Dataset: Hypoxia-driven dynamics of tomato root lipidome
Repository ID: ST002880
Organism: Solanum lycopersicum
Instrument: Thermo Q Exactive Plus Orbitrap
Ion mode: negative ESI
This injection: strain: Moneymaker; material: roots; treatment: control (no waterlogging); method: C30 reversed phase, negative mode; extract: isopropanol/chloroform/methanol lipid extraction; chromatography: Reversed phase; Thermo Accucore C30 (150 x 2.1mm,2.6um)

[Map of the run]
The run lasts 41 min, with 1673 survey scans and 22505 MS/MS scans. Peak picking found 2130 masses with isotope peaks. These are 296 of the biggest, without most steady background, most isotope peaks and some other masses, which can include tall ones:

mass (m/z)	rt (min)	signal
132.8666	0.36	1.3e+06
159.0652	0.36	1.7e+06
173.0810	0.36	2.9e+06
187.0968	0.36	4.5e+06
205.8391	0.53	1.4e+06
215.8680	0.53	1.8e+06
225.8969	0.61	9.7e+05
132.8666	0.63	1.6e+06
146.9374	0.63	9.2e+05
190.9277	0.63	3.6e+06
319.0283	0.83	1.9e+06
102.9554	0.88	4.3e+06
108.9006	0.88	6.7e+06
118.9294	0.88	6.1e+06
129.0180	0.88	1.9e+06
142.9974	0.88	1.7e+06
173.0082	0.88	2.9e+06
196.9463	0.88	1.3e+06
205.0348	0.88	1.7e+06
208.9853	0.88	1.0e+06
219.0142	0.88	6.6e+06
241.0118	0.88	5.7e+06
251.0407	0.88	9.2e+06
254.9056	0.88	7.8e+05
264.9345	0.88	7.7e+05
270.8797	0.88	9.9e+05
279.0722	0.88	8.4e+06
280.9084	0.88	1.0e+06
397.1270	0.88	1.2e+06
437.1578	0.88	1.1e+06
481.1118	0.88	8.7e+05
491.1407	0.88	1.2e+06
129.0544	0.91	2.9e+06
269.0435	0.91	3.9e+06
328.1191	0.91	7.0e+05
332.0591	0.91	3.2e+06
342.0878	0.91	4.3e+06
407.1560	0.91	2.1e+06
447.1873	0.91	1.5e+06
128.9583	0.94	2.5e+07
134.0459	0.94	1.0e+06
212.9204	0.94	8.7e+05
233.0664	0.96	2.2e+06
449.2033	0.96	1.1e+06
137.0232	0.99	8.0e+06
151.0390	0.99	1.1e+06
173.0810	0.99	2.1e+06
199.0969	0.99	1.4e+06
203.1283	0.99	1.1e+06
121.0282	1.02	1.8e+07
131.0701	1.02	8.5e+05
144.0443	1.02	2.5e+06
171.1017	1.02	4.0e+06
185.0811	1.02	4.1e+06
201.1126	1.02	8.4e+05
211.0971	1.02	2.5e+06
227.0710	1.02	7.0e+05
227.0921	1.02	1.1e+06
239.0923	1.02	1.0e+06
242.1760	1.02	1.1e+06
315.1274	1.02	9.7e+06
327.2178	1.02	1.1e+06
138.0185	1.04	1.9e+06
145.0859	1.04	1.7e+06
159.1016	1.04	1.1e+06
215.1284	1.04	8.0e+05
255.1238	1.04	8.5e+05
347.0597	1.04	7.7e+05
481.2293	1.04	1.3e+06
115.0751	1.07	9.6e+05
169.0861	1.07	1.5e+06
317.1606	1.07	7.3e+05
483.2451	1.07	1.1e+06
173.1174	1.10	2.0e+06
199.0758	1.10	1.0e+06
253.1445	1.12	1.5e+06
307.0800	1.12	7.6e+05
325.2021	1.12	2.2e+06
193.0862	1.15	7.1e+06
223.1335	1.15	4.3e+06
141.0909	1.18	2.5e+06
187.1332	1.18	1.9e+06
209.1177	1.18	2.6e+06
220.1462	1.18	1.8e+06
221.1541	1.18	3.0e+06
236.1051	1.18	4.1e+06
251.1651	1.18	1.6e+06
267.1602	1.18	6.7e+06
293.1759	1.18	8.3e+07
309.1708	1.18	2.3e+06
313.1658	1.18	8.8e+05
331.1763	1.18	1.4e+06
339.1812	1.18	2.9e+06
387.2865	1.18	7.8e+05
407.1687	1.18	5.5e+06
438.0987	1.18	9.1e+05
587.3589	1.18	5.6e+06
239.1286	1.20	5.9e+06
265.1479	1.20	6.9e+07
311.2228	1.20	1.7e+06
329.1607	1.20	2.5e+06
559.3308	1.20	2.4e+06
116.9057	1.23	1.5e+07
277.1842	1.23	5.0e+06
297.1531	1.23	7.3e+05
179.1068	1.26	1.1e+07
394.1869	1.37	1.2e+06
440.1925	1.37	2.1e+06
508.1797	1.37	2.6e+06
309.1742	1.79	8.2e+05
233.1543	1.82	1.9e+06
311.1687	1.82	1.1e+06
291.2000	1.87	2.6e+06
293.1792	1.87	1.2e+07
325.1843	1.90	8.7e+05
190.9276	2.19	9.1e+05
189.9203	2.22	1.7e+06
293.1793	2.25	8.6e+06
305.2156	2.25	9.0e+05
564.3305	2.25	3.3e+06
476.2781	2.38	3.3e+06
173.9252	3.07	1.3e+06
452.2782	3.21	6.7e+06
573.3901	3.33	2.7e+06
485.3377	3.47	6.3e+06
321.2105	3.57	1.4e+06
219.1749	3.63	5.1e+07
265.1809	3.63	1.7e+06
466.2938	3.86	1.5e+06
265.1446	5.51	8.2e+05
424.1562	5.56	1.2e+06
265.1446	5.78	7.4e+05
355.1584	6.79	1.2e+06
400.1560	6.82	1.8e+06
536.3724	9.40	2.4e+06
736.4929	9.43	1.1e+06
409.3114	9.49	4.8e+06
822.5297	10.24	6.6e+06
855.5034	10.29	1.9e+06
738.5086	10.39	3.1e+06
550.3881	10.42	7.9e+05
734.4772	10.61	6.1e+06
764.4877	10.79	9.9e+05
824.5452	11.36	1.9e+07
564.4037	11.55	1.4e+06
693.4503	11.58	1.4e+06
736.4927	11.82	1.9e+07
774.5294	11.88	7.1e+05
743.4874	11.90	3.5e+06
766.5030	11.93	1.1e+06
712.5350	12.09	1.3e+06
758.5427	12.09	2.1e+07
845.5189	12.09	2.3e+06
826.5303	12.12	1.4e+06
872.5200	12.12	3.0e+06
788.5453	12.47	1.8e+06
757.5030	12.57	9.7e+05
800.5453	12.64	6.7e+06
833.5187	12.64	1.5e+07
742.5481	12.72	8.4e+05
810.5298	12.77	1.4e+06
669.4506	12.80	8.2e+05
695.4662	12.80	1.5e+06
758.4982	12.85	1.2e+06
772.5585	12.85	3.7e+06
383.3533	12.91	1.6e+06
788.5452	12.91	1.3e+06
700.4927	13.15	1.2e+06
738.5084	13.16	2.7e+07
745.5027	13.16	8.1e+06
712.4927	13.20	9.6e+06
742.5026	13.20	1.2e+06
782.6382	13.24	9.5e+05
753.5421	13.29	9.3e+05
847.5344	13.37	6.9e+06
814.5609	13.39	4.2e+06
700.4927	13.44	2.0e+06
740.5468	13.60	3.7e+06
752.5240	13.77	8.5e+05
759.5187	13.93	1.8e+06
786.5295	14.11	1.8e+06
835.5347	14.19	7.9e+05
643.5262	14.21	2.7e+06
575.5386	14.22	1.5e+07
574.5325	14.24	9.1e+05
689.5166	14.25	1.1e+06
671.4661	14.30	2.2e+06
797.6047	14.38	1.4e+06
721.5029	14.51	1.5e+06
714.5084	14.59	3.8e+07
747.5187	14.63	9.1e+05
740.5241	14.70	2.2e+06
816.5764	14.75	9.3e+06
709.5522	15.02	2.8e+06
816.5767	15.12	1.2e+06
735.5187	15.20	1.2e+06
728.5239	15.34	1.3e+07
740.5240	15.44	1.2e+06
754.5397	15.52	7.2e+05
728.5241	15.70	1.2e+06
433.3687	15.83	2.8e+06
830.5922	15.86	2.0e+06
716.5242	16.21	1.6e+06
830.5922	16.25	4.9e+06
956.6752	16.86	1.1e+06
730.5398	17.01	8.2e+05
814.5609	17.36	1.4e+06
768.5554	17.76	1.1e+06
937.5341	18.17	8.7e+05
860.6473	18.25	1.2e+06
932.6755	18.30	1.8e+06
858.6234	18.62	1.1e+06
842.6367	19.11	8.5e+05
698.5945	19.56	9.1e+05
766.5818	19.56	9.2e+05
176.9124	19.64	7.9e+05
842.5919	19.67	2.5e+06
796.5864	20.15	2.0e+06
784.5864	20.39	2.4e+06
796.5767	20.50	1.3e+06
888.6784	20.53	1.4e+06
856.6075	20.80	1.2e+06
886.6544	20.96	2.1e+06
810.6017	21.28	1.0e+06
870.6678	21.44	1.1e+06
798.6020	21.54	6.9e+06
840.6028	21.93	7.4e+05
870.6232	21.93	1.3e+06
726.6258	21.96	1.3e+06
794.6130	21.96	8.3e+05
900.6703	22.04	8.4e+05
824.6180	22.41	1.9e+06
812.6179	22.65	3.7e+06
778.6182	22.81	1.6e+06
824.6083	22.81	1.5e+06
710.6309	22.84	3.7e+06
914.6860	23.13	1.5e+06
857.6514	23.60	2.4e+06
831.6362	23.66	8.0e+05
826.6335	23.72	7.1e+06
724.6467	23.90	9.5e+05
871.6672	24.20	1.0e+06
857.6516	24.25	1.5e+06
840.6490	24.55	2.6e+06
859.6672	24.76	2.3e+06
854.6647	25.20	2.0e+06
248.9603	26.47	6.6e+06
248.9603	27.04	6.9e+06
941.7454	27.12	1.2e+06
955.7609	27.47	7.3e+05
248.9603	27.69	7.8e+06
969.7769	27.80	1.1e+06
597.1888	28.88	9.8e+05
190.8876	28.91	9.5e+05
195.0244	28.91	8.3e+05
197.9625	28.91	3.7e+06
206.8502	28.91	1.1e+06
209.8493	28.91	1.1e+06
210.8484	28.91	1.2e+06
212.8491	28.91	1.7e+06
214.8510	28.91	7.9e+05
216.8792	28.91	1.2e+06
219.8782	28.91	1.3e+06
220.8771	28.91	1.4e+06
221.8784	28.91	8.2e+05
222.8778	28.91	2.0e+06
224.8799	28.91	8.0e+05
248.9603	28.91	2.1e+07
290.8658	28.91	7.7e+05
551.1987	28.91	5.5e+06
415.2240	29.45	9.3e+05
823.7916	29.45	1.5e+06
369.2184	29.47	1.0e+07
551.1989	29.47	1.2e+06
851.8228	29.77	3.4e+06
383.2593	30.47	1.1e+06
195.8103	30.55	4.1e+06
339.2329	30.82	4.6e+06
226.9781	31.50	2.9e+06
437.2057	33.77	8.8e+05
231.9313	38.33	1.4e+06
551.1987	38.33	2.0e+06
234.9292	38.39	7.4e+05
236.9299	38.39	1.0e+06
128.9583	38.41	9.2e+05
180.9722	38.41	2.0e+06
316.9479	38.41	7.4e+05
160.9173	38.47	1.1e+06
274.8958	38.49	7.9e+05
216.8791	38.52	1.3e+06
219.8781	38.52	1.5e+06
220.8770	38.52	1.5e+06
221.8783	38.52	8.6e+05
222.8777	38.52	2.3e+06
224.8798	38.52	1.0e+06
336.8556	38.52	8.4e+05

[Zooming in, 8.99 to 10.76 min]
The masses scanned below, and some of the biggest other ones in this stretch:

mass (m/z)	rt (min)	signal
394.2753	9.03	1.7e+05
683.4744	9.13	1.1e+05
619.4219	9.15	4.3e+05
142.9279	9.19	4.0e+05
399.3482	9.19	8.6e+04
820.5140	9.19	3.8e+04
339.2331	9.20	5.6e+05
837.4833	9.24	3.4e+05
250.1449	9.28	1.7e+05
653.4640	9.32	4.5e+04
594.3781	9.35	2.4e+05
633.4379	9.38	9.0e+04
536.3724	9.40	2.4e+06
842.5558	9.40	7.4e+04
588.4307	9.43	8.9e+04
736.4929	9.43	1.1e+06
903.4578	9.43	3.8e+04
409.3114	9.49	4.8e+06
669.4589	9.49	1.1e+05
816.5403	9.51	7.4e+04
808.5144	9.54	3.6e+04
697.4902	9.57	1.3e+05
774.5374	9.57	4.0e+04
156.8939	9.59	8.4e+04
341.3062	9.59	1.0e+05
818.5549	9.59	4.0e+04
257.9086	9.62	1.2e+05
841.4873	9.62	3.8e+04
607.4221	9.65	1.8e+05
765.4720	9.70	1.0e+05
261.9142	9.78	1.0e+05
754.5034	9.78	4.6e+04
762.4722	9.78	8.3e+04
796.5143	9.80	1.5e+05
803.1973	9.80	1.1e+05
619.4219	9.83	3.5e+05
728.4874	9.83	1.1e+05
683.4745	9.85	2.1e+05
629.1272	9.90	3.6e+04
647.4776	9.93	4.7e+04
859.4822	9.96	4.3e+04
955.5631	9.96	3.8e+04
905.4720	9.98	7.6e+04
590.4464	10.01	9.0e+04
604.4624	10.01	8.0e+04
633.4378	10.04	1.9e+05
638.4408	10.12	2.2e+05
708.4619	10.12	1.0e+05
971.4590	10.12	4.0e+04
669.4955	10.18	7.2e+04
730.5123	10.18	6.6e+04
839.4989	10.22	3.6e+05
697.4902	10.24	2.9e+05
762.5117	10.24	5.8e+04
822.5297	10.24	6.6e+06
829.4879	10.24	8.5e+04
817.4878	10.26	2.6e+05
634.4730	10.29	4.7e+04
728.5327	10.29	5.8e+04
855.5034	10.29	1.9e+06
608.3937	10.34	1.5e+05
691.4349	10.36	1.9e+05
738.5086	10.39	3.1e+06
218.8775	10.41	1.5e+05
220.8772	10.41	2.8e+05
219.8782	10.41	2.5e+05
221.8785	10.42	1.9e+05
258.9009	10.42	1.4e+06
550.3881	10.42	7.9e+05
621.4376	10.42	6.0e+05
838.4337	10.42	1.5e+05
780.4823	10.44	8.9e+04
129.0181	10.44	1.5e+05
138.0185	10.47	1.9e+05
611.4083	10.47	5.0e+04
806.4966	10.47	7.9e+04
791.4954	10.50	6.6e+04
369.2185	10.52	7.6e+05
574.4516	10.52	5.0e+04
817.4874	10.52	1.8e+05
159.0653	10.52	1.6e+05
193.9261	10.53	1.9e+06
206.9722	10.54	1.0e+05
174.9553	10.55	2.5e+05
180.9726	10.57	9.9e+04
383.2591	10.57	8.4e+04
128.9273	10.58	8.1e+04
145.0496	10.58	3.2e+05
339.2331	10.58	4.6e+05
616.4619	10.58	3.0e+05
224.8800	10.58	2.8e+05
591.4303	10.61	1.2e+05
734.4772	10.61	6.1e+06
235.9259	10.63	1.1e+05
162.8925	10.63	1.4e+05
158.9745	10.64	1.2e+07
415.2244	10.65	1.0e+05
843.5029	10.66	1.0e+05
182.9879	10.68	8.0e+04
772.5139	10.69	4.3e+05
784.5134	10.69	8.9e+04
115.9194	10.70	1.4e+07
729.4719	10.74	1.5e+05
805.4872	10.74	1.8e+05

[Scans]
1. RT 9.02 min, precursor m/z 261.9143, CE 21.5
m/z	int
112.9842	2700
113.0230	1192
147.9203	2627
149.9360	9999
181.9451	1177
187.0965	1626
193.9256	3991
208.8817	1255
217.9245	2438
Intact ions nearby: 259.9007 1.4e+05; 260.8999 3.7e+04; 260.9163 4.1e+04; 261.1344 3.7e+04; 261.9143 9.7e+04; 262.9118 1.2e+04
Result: Reads as inorganic or metal-containing ion. Confidence 0.80.

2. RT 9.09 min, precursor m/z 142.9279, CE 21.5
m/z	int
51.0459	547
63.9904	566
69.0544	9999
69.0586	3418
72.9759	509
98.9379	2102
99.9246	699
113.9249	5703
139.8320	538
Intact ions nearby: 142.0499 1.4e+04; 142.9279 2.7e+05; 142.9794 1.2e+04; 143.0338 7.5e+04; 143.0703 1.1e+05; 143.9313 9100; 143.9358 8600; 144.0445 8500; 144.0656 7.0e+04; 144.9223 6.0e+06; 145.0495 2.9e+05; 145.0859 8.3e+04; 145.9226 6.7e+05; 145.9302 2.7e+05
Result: Reads as inorganic or metal-containing ion. A better scan would help confirm this. Confidence 0.78.

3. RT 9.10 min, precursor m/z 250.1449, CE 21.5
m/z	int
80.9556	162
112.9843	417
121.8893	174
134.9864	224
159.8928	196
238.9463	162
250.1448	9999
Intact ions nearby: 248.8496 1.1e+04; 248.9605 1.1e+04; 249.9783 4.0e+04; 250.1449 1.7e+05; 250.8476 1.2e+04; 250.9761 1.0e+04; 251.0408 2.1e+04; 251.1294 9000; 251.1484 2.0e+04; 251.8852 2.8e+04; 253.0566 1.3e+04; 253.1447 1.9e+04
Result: Reads as inorganic or metal-containing ion. A better scan would help confirm this. Confidence 0.78.

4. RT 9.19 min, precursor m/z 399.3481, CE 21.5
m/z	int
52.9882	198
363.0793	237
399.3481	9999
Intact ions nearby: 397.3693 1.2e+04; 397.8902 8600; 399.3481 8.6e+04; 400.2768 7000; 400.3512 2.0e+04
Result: Best ion formula, uncertain: C24H47O4-. A better scan would help confirm this.

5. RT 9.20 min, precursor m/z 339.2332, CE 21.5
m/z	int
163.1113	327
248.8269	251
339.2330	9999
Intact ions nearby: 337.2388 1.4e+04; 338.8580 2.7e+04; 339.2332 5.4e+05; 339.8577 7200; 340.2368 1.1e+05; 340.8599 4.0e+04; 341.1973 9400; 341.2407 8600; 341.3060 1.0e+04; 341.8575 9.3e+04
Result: [M-H]- of C23H32O2, probably 2,2`-Methylenebis(6-tert-butyl-p-cresol), Cc1cc(Cc2cc(C)cc(C(C)(C)C)c2O)c(O)c(C(C)(C)C)c1.

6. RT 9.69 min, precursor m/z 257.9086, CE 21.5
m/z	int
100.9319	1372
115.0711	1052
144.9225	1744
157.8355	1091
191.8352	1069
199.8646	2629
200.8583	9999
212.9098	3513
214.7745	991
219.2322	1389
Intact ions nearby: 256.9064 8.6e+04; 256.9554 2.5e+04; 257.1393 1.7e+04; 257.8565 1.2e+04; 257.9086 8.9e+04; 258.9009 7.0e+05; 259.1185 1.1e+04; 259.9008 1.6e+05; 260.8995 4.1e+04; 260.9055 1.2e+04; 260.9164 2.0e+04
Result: Reads as inorganic or metal-containing ion. Confidence 0.80.

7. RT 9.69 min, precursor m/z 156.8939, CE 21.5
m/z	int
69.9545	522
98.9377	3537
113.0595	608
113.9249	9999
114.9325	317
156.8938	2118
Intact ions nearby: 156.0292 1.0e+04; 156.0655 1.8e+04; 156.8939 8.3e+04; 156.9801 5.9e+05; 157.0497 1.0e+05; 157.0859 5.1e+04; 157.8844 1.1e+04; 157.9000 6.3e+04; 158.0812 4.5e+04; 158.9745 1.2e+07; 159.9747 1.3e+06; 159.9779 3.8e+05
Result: Reads as inorganic or metal-containing ion. Confidence 0.80. The spectrum may be mixed.

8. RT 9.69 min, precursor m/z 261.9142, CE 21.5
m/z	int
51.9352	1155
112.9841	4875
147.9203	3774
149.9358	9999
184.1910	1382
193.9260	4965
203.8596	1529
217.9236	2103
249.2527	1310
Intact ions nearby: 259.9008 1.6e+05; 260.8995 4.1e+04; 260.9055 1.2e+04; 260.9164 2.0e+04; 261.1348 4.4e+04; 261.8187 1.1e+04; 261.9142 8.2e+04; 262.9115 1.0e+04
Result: Reads as inorganic or metal-containing ion. Confidence 0.80.

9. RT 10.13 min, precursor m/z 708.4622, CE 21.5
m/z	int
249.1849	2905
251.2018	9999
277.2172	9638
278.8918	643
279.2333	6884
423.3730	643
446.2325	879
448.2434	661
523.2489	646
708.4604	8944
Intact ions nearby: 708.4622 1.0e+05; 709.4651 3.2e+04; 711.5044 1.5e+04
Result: C39H67NO8P-; most likely C39H68NO8P as [M-H]-. No structure assigned. Confidence 0.99. Likely class: Glycerophospholipids.
Assigned peaks:
  251.2018 C16H27O2-
  277.2172 C18H29O2-
  279.2333 C18H31O2-
  446.2325 C21H37NO7P-
  708.4604 precursor

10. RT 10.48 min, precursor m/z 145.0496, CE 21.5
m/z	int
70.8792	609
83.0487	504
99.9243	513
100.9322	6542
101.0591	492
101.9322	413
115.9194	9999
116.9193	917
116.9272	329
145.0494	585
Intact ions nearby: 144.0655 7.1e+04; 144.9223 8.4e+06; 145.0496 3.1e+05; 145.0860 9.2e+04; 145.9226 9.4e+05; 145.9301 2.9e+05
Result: Reads as inorganic or metal-containing ion. Confidence 0.80. The spectrum may be mixed.

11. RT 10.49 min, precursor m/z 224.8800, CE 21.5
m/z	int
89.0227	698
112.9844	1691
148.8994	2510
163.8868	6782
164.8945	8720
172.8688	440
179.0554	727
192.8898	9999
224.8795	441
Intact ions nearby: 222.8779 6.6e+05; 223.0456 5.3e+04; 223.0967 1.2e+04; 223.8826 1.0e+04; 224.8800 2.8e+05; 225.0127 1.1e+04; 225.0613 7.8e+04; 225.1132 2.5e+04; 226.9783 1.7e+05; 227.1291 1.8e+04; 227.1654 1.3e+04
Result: Reads as inorganic or metal-containing ion. Confidence 0.80.

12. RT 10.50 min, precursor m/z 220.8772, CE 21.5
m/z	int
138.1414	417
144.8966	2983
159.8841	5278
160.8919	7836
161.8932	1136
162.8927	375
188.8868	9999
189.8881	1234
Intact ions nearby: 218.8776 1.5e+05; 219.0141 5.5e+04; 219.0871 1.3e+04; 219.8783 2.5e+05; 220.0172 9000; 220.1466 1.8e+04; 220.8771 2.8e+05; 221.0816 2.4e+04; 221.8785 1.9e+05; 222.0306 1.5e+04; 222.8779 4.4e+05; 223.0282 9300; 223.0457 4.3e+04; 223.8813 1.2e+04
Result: Reads as inorganic or metal-containing ion. Confidence 0.80.

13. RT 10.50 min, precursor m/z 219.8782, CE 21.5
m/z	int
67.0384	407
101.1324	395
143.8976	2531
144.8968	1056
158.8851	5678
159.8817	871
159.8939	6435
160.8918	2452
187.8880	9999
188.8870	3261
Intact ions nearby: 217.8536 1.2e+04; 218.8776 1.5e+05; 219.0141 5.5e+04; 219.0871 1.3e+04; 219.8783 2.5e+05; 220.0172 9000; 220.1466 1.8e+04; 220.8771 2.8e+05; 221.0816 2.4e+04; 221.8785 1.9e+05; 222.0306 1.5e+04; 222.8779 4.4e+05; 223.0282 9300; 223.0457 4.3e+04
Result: Reads as inorganic or metal-containing ion. Confidence 0.80.

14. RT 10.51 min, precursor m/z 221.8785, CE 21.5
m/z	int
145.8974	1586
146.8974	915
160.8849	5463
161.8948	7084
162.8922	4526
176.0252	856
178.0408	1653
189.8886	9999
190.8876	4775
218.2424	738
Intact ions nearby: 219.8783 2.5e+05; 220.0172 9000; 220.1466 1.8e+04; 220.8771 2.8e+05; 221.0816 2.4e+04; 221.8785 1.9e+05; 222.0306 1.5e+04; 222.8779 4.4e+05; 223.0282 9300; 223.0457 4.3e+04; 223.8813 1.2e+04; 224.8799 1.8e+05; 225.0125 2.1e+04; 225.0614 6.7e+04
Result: Reads as inorganic or metal-containing ion. Confidence 0.80.

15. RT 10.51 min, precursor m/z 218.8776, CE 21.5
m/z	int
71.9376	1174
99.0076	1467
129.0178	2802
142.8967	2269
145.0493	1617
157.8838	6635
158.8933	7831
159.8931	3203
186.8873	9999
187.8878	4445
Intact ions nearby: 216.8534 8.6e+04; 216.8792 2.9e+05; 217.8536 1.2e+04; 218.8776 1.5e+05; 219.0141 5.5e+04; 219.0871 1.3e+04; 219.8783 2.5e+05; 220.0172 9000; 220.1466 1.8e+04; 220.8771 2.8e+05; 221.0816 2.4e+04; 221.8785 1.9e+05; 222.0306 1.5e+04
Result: Reads as inorganic or metal-containing ion. Confidence 0.80.

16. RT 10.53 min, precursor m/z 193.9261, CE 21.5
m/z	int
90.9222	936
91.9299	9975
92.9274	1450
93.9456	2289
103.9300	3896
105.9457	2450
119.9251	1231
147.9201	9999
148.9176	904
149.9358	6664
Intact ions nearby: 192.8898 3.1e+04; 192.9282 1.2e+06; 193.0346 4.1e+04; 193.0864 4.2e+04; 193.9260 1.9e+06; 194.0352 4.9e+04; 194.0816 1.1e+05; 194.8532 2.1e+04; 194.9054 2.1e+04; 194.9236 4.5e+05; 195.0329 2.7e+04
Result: Reads as inorganic or metal-containing ion. Confidence 0.80.

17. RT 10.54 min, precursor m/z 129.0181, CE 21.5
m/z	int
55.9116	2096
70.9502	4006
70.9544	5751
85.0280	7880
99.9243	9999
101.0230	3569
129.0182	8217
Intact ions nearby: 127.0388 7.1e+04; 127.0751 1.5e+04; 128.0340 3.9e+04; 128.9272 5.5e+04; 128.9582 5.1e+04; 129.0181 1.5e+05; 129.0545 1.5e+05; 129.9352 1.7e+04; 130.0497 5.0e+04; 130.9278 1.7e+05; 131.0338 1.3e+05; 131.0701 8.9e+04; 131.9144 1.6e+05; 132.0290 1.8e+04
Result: Reads as inorganic or metal-containing ion. Confidence 0.80. The spectrum may be mixed.

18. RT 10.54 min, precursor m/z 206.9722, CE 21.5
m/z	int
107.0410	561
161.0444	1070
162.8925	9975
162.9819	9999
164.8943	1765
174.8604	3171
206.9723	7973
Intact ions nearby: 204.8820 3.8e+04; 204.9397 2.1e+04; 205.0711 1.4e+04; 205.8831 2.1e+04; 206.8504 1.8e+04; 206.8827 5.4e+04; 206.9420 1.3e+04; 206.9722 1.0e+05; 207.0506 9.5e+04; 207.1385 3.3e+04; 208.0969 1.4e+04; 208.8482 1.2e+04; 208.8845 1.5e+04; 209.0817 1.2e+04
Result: Reads as inorganic or metal-containing ion. Confidence 0.80. The spectrum may be mixed.

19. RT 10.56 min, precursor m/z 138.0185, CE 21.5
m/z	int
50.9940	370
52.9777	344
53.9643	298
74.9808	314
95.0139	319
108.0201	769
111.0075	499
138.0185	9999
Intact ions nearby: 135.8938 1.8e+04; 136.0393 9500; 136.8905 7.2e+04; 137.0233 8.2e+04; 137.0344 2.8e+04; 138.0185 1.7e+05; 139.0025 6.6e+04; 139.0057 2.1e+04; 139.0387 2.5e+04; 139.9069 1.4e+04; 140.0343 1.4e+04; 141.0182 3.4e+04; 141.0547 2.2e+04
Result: Reads as inorganic or metal-containing ion. A better scan would help confirm this. Confidence 0.78.

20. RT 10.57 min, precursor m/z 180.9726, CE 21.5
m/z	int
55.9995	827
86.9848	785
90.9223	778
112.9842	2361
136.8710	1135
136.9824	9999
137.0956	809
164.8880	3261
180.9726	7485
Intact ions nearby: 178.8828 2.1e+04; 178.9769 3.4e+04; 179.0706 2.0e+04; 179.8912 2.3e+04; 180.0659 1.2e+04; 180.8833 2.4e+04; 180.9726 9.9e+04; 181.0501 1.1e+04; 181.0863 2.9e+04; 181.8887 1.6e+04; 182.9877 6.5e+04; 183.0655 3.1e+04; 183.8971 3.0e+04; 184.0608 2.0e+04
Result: Reads as inorganic or metal-containing ion. Confidence 0.80.

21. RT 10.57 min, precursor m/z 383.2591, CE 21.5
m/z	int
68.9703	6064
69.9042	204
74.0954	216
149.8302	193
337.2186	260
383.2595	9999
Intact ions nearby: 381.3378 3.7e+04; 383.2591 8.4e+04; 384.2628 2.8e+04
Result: Best ion formula, uncertain: C25H35O3-.

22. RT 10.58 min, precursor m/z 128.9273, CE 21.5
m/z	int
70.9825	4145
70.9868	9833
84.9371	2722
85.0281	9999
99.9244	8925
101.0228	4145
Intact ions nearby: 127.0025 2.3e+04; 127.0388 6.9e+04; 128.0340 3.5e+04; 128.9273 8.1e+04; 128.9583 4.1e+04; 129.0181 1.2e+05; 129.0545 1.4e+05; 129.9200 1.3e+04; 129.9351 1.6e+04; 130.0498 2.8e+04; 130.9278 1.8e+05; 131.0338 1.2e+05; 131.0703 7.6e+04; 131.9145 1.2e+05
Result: Reads as inorganic or metal-containing ion. Confidence 0.80. The spectrum may be mixed.

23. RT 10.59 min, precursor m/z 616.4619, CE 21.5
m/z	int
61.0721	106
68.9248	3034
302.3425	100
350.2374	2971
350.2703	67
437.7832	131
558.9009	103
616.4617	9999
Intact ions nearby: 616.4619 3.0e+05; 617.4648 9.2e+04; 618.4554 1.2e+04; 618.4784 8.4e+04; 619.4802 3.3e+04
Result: Best ion formula, uncertain: C34H66NO6S-.

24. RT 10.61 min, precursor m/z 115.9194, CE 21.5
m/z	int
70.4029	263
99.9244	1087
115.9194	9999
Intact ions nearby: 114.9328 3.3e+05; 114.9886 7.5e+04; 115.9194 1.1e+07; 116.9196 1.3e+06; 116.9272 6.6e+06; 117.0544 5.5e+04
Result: Reads as inorganic or metal-containing ion. A better scan would help confirm this. Confidence 0.78.

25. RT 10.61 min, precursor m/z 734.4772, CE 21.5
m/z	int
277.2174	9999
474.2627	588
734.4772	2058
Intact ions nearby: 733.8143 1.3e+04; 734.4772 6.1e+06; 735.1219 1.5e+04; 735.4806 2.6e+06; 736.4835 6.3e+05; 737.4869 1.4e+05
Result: C41H69NO8P-; most likely C41H70NO8P as [M-H]-. No structure assigned. Confidence 1.00.
Assigned peaks:
  277.2174 C18H29O2-
  474.2627 C23H41NO7P-
  734.4772 precursor

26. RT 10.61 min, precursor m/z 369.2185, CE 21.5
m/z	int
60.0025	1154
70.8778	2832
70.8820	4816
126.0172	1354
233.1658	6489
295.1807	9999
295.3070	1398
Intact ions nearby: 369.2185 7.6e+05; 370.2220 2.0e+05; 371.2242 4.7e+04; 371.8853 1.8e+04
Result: Best ion formula, uncertain: C22H29N2O3-. A better scan would help confirm this. Confidence 0.75.
Assigned peaks:
  233.1658 C14H21N2O-
  295.1807 C19H23N2O- (loss of C3H6O2)

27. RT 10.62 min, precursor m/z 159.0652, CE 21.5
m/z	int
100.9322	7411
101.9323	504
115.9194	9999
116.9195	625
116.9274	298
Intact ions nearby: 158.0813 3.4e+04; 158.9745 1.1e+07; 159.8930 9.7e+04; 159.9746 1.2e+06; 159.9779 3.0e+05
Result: Reads as inorganic or metal-containing ion. Confidence 0.80. The spectrum may be mixed.

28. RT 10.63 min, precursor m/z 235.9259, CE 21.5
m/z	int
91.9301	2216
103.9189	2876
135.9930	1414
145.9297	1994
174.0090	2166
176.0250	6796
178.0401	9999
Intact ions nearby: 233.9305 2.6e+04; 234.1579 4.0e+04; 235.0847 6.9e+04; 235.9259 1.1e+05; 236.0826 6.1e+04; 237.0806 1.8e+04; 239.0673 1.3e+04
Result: Reads as inorganic or metal-containing ion. A better scan would help confirm this. Confidence 0.78.

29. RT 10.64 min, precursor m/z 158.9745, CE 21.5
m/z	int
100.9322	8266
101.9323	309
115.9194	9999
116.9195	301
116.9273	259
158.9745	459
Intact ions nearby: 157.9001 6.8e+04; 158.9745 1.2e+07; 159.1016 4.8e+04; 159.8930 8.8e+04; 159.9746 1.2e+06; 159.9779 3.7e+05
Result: Reads as inorganic or metal-containing ion. Confidence 0.80.

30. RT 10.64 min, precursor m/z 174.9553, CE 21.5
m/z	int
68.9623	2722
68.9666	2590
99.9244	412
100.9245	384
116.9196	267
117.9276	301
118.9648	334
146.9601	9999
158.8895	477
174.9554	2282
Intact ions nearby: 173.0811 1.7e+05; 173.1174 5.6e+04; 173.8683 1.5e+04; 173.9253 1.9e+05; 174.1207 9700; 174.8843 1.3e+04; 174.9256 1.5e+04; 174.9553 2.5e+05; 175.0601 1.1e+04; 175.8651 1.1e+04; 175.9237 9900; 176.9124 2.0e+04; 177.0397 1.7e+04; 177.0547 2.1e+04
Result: Reads as inorganic or metal-containing ion. Confidence 0.80.

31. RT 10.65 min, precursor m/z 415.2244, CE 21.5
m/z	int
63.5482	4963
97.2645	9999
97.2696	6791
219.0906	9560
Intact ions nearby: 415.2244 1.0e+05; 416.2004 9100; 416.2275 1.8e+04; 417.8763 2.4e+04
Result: Best ion formula, uncertain: C23H31N2O5-. This ion alone may not settle the call. Much of the strong signal is not assigned to this ion.

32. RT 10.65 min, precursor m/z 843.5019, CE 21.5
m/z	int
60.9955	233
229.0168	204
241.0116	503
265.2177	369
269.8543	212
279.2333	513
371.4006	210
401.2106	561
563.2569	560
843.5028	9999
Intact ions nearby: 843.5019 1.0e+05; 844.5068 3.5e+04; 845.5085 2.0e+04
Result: The fragments point to phosphatidylinositol: PI 17:2_18:2, C44H77O13P, [M-H]-.
Assigned peaks:
  241.0116 C6H10O8P-
  265.2177 C17H29O2-
  279.2333 C18H31O2-
  401.2106 C20H34O6P-
  843.5028 precursor

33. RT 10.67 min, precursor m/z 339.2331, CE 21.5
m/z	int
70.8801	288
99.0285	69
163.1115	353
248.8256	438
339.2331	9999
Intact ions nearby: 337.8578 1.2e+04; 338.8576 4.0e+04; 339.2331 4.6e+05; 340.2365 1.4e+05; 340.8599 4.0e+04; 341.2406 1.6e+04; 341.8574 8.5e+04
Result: Best ion formula, uncertain: C23H31O2-.

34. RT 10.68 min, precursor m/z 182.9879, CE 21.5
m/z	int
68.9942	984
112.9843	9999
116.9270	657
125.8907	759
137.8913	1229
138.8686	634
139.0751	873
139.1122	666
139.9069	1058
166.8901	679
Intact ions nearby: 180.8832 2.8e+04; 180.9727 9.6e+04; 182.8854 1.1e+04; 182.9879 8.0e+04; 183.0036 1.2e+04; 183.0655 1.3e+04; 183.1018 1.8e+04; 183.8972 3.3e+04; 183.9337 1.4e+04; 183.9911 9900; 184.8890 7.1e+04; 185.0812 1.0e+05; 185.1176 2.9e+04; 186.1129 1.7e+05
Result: Reads as inorganic or metal-containing ion. Confidence 0.80.

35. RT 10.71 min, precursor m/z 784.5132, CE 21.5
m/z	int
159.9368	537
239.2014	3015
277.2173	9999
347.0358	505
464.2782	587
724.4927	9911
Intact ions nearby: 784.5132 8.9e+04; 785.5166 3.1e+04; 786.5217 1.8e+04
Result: PC 15:1_18:3, C41H74NO8P, [M+HCOO]-; phosphatidylcholine by its class-specific fragments.
Assigned peaks:
  239.2014 C15H27O2-
  277.2173 C18H29O2-
  464.2782 C22H43NO7P-
  724.4927 C40H71NO8P- (loss of C2H4O2)

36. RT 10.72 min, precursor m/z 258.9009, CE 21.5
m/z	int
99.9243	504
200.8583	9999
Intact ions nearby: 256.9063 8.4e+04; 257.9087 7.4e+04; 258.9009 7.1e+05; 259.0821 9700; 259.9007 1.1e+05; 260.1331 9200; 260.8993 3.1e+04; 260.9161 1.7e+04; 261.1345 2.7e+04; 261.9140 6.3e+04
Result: Reads as inorganic or metal-containing ion. A better scan would help confirm this. Confidence 0.78.

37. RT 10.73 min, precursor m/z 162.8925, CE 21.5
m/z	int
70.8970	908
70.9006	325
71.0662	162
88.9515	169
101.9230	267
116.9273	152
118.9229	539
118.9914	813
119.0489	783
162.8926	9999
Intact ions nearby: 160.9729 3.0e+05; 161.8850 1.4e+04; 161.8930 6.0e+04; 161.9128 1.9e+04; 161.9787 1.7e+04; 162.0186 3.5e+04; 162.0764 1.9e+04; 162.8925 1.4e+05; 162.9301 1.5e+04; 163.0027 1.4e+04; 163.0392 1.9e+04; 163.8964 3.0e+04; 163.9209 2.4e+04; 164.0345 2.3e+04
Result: Reads as inorganic or metal-containing ion. Confidence 0.80.

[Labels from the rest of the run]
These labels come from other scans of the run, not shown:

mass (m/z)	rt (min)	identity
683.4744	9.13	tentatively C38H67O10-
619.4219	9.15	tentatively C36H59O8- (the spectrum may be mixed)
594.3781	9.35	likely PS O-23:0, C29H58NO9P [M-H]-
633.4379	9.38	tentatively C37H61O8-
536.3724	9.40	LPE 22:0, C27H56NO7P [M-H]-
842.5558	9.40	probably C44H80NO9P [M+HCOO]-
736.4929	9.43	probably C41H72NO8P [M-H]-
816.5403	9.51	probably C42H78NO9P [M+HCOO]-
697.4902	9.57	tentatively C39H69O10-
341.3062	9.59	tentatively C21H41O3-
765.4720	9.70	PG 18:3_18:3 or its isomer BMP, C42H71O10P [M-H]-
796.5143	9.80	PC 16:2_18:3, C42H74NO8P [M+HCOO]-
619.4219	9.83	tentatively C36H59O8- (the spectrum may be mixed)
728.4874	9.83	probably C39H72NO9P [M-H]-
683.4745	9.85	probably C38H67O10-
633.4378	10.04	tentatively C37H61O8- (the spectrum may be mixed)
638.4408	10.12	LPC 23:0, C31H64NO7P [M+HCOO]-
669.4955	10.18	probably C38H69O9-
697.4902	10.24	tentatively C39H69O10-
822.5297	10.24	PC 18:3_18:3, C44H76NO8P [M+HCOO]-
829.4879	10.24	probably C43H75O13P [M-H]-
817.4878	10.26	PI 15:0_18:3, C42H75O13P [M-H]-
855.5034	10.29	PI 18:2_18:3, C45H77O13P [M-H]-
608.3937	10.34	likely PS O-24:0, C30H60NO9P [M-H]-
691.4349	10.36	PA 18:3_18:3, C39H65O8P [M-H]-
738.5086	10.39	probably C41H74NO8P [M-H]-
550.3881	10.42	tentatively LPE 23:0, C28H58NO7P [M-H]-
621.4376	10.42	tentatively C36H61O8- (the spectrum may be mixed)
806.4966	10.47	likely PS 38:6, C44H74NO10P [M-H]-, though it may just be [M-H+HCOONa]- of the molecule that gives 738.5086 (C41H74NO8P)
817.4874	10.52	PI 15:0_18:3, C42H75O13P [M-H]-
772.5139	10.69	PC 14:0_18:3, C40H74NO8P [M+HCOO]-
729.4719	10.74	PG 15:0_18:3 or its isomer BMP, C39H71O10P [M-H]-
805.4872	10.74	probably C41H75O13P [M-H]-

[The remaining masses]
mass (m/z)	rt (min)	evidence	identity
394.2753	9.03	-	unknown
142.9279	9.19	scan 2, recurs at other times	probably an inorganic or metal-containing ion (perhaps background, or a peak's tail)
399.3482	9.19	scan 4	tentatively C24H47O4-
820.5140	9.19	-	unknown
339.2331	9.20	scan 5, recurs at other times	likely 2,2`-Methylenebis(6-tert-butyl-p-cresol), C23H32O2 [M-H]-, usually a lab contaminant (perhaps background, or a peak's tail)
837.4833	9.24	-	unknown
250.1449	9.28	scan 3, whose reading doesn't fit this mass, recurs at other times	unknown (perhaps background, or a peak's tail)
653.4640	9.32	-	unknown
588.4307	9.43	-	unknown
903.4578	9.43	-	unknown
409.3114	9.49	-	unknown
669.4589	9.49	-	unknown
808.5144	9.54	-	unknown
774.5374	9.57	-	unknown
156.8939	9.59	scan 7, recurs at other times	probably an inorganic or metal-containing ion (perhaps background, or a peak's tail)
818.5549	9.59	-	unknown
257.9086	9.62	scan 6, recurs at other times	probably an inorganic or metal-containing ion (perhaps background, or a peak's tail)
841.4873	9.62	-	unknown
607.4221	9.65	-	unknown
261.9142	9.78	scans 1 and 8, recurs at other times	probably an inorganic or metal-containing ion (perhaps background, or a peak's tail)
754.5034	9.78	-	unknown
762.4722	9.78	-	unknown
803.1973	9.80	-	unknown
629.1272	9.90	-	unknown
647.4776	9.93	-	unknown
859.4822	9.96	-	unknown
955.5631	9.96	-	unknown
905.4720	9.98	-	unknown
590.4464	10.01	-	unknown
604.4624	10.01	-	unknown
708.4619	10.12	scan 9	probably C39H68NO8P [M-H]-
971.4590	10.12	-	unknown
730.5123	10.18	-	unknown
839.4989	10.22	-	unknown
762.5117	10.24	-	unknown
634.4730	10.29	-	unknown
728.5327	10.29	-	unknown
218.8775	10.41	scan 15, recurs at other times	probably an inorganic or metal-containing ion (perhaps background, or a peak's tail)
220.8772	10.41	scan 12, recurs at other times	probably an inorganic or metal-containing ion (perhaps background, or a peak's tail)
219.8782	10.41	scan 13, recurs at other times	probably an inorganic or metal-containing ion (perhaps background, or a peak's tail)
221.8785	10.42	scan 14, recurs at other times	probably an inorganic or metal-containing ion (perhaps background, or a peak's tail)
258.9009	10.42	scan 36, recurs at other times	probably an inorganic or metal-containing ion (perhaps background, or a peak's tail)
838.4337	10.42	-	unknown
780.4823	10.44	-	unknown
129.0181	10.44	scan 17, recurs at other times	probably an inorganic or metal-containing ion (perhaps background, or a peak's tail)
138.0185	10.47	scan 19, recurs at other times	probably an inorganic or metal-containing ion (perhaps background, or a peak's tail)
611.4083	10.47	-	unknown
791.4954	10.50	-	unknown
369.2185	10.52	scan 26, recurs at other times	tentatively C22H29N2O3- (perhaps background, or a peak's tail)
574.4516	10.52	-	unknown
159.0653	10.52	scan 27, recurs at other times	probably an inorganic or metal-containing ion (perhaps background, or a peak's tail)
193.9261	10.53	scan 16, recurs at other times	probably an inorganic or metal-containing ion (perhaps background, or a peak's tail)
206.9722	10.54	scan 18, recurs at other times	probably an inorganic or metal-containing ion (perhaps background, or a peak's tail)
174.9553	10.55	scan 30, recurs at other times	probably an inorganic or metal-containing ion (perhaps background, or a peak's tail)
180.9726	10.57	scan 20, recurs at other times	probably an inorganic or metal-containing ion (perhaps background, or a peak's tail)
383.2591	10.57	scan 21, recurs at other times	tentatively C25H35O3- (perhaps background, or a peak's tail)
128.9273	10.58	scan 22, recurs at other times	probably an inorganic or metal-containing ion (perhaps background, or a peak's tail)
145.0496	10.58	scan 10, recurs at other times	probably an inorganic or metal-containing ion (perhaps background, or a peak's tail)
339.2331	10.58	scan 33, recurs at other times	tentatively C23H31O2- (perhaps background, or a peak's tail)
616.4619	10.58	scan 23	tentatively C34H66NO6S-
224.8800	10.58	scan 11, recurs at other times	probably an inorganic or metal-containing ion (perhaps background, or a peak's tail)
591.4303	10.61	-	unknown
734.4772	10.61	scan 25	probably C41H70NO8P [M-H]-
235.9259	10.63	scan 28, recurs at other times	probably an inorganic or metal-containing ion (perhaps background, or a peak's tail)
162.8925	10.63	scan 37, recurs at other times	probably an inorganic or metal-containing ion (perhaps background, or a peak's tail)
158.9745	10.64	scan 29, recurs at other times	probably an inorganic or metal-containing ion (perhaps background, or a peak's tail)
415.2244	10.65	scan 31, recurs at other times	tentatively C23H31N2O5- (the spectrum may be mixed) (perhaps background, or a peak's tail)
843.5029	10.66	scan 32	PI 17:2_18:2, C44H77O13P [M-H]-
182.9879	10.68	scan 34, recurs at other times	probably an inorganic or metal-containing ion (perhaps background, or a peak's tail)
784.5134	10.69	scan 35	PC 15:1_18:3, C41H74NO8P [M+HCOO]-
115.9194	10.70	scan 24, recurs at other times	probably an inorganic or metal-containing ion (perhaps background, or a peak's tail)